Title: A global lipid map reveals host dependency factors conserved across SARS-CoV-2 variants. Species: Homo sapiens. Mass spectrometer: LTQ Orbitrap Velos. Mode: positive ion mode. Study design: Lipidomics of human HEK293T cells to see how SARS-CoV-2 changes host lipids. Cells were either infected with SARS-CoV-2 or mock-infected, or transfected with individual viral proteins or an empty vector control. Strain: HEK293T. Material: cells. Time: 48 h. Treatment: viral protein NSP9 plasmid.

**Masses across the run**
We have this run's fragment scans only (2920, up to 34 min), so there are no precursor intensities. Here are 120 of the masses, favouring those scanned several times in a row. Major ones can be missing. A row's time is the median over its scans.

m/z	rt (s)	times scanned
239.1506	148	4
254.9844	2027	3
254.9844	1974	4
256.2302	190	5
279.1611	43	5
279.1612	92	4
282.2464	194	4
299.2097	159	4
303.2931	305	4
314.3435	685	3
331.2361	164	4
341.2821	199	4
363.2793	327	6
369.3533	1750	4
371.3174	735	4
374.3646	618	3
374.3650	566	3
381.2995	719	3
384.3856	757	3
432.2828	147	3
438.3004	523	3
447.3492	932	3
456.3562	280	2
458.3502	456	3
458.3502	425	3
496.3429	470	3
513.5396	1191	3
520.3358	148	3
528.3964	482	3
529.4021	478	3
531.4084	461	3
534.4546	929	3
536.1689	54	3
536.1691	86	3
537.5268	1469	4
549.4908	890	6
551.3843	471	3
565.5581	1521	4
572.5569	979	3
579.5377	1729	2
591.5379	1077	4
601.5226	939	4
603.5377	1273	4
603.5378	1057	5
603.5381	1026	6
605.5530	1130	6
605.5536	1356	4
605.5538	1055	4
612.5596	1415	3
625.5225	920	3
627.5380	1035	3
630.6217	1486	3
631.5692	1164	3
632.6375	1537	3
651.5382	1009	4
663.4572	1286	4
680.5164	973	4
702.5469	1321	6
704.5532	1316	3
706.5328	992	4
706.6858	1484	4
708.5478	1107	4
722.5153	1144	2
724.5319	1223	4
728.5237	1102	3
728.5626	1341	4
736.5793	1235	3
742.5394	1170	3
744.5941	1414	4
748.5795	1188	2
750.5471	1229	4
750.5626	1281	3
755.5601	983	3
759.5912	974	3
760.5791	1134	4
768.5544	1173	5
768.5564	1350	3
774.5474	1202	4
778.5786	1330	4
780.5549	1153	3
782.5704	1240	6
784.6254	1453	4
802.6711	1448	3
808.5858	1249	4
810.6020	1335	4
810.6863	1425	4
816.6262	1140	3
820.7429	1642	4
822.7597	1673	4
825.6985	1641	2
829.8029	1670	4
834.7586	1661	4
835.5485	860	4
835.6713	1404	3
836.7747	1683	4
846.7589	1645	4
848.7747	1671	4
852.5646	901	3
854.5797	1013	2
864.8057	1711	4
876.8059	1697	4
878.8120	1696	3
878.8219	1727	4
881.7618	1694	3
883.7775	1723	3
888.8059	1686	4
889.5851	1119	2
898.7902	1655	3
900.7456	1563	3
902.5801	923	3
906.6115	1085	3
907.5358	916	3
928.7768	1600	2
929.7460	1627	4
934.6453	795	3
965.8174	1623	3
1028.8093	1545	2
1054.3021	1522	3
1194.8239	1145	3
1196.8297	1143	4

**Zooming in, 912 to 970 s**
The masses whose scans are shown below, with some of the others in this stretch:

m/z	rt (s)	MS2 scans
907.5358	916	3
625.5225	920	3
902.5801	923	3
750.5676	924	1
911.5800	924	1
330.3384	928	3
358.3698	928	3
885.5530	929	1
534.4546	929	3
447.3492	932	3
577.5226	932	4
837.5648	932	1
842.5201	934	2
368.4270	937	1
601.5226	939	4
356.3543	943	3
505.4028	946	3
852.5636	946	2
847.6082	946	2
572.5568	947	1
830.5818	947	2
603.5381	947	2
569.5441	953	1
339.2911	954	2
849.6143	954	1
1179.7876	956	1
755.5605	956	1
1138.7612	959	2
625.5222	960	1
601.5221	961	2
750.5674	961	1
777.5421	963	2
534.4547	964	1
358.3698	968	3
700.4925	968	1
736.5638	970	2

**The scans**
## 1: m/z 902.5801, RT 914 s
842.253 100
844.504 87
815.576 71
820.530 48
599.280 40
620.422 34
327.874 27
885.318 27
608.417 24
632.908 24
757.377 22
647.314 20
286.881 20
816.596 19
Ion formula probably C47H85NO13P+.

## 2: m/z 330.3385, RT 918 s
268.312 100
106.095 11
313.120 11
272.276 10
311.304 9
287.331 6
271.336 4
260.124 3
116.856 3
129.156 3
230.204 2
Ion formula probably C20H44NO2+.

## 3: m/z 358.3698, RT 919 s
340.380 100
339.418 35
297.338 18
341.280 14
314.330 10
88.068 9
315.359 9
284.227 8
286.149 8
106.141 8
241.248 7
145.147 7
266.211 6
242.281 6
Ion formula probably C22H48NO2+.

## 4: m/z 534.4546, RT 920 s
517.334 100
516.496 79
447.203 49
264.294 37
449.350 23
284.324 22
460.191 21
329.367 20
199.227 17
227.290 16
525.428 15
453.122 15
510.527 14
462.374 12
Ion formula probably C33H60NO4+. This scan alone may not settle the call. Some main peaks are unassigned, so the spectrum may be mixed.

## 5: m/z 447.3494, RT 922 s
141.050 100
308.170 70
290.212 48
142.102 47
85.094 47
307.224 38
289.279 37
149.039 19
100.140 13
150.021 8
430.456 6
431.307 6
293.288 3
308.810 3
Ion formula probably C28H47O4+. This scan alone may not settle the call. Some main peaks are unassigned, so the spectrum may be mixed.

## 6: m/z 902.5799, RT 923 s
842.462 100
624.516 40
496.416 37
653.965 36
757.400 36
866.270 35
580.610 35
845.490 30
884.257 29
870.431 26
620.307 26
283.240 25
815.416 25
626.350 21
Ion formula probably C47H85NO13P+. Some main peaks are unassigned, so the spectrum may be mixed.

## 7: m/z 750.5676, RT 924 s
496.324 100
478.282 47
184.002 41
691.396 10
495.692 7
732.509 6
Ion formula probably C40H81NO9P+. This scan alone may not settle the call. Some main peaks are unassigned, so the spectrum may be mixed.

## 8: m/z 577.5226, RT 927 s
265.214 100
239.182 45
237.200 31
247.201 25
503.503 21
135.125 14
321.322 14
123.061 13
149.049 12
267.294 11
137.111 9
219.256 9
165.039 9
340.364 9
Composition C37H69O4+; not identified further. This scan alone may not settle the call. Some main peaks are unassigned, so the spectrum may be mixed.

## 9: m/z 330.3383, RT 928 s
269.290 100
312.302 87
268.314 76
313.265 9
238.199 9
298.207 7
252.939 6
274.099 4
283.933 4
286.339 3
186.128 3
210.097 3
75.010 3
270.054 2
Ion formula probably C20H44NO2+.

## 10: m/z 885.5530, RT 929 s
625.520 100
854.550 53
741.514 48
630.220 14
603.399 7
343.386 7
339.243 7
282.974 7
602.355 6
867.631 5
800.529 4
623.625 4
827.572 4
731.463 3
Likely the lipid PI 38:5 (C47H81O13P, [M+H]+).

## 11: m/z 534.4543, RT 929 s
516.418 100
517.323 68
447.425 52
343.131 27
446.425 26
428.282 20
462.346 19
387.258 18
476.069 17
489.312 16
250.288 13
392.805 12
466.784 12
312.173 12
Ion formula probably C33H60NO4+. Some main peaks are unassigned, so the spectrum may be mixed.

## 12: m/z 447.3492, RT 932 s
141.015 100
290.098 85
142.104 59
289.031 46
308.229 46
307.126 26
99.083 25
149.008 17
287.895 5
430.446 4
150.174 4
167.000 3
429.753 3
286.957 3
Ion formula probably C28H47O4+. This scan alone may not settle the call. Some main peaks are unassigned, so the spectrum may be mixed.

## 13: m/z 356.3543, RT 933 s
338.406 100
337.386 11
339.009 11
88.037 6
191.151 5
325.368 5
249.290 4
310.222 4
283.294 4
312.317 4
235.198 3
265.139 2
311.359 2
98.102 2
Composition C22H46NO2+; not identified further. Some main peaks are unassigned, so the spectrum may be mixed.

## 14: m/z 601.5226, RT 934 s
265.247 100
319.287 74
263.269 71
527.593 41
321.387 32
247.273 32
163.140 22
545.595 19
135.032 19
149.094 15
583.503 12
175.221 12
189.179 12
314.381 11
Composition C39H69O4+; not identified further. This scan alone may not settle the call. Some main peaks are unassigned, so the spectrum may be mixed.

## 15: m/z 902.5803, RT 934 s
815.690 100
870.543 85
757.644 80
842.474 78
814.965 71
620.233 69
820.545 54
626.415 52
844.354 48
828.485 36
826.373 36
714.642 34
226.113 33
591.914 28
Ion formula probably C47H85NO13P+. Some main peaks are unassigned, so the spectrum may be mixed.

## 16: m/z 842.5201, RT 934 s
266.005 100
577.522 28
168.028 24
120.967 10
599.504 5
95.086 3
Ion formula probably C42H78NNaO12P+. Confidence 0.57.
Peaks:
  599.504 C37H68NaO4+
  577.522 C37H69O4+
  266.005 C5H10NNaO8P+
  168.028 C5H7NNaO4+

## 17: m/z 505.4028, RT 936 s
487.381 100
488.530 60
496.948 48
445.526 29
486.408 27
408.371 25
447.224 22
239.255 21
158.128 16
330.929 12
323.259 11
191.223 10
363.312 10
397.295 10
Ion formula probably C30H53N2O4+. This scan alone may not settle the call. Some main peaks are unassigned, so the spectrum may be mixed.

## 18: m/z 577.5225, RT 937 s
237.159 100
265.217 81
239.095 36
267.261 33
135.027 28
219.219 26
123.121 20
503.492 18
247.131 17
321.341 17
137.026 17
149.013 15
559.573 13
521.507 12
Composition C37H69O4+; not identified further. This scan alone may not settle the call. Some main peaks are unassigned, so the spectrum may be mixed.

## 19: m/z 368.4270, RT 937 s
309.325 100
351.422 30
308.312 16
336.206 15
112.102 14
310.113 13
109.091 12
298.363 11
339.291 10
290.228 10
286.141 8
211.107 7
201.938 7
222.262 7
Ion formula probably C25H54N+. Some main peaks are unassigned, so the spectrum may be mixed.

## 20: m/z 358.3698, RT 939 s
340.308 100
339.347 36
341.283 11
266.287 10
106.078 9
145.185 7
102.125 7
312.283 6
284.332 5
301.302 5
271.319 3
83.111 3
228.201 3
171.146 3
Ion formula probably C22H48NO2+.

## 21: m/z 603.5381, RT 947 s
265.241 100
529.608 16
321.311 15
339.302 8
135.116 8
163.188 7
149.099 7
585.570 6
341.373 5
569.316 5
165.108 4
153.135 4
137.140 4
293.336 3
Ion formula probably C39H71O4+. Some main peaks are unassigned, so the spectrum may be mixed.

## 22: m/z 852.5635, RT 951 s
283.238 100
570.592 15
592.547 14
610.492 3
Ion formula probably C43H83NO13P+. This scan alone may not settle the call. Some main peaks are unassigned, so the spectrum may be mixed.

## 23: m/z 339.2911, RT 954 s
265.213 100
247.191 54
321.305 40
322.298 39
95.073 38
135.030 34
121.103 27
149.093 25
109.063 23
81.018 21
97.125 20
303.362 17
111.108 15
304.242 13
Ion formula probably C21H39O3+. Some main peaks are unassigned, so the spectrum may be mixed.

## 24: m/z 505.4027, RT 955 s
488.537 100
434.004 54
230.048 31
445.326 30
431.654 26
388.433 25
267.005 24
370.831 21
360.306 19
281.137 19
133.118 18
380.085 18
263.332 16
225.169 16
Ion formula probably C30H53N2O4+. This scan alone may not settle the call. Some main peaks are unassigned, so the spectrum may be mixed.

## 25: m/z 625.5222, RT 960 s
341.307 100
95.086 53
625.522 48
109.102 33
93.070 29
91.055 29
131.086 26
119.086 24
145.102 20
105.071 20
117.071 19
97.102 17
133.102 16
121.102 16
Ion formula probably C41H69O4+.
Peaks:
  625.522 precursor
  341.307 C21H41O3+
  145.102 C11H13+
  133.102 C10H13+
  131.086 C10H11+
  121.102 C9H13+
  119.086 C9H11+
  117.071 C9H9+
  109.102 C8H13+
  105.071 C8H9+
  97.102 C7H13+
  95.086 C7H11+
  93.070 C7H9+
  91.055 C7H7+

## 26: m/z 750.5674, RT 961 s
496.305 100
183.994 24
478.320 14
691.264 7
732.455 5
Ion formula probably C40H81NO9P+. This scan alone may not settle the call. Confidence 0.70.
Peaks:
  496.305 C23H47NO8P+
  183.994 C7H5O4P+•

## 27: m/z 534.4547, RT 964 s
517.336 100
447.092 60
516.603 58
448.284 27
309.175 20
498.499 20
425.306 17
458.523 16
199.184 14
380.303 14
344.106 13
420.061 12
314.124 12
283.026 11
Ion formula probably C33H60NO4+. This scan alone may not settle the call. Some main peaks are unassigned, so the spectrum may be mixed.

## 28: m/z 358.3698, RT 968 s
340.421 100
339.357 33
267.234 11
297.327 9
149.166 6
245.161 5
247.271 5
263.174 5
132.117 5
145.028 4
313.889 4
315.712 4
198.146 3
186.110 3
Ion formula probably C22H48NO2+.

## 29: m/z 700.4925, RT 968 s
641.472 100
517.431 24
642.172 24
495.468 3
Ion formula probably C36H72NNaO8P+. This scan alone may not settle the call.

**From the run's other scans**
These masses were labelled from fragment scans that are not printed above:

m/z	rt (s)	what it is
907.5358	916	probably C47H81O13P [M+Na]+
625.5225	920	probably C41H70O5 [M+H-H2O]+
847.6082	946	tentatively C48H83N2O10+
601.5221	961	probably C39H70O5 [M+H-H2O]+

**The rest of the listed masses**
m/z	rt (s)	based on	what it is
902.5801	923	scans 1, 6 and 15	tentatively C47H85NO13P+
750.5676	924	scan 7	tentatively C40H81NO9P+ (the spectrum may be mixed)
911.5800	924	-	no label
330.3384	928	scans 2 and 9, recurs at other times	tentatively C20H44NO2+ (perhaps background, or a peak's tail)
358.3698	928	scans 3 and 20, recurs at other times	tentatively C22H48NO2+ (perhaps background, or a peak's tail)
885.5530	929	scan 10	likely PI 38:5, C47H81O13P [M+H]+
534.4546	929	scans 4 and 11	tentatively C33H60NO4+ (the spectrum may be mixed)
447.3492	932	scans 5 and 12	tentatively C28H47O4+ (the spectrum may be mixed)
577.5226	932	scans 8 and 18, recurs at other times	probably C37H69O4+ (the spectrum may be mixed) (perhaps background, or a peak's tail)
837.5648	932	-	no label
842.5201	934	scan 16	tentatively C42H78NNaO12P+
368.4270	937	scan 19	tentatively C25H54N+ (the spectrum may be mixed)
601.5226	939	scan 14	probably C39H69O4+ (the spectrum may be mixed)
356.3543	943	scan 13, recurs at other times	probably C22H46NO2+ (the spectrum may be mixed) (perhaps background, or a peak's tail)
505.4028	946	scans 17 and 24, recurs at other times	tentatively C30H53N2O4+ (the spectrum may be mixed) (perhaps background, or a peak's tail)
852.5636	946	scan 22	tentatively C43H83NO13P+ (the spectrum may be mixed)
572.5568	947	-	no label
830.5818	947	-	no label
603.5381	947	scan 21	tentatively C39H71O4+ (the spectrum may be mixed)
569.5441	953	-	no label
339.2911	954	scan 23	tentatively C21H39O3+ (the spectrum may be mixed)
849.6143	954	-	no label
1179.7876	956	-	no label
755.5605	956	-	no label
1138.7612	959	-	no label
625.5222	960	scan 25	tentatively C41H69O4+
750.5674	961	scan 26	tentatively C40H81NO9P+
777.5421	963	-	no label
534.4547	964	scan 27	tentatively C33H60NO4+ (the spectrum may be mixed)
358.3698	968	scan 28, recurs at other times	tentatively C22H48NO2+ (perhaps background, or a peak's tail)
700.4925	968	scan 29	tentatively C36H72NNaO8P+
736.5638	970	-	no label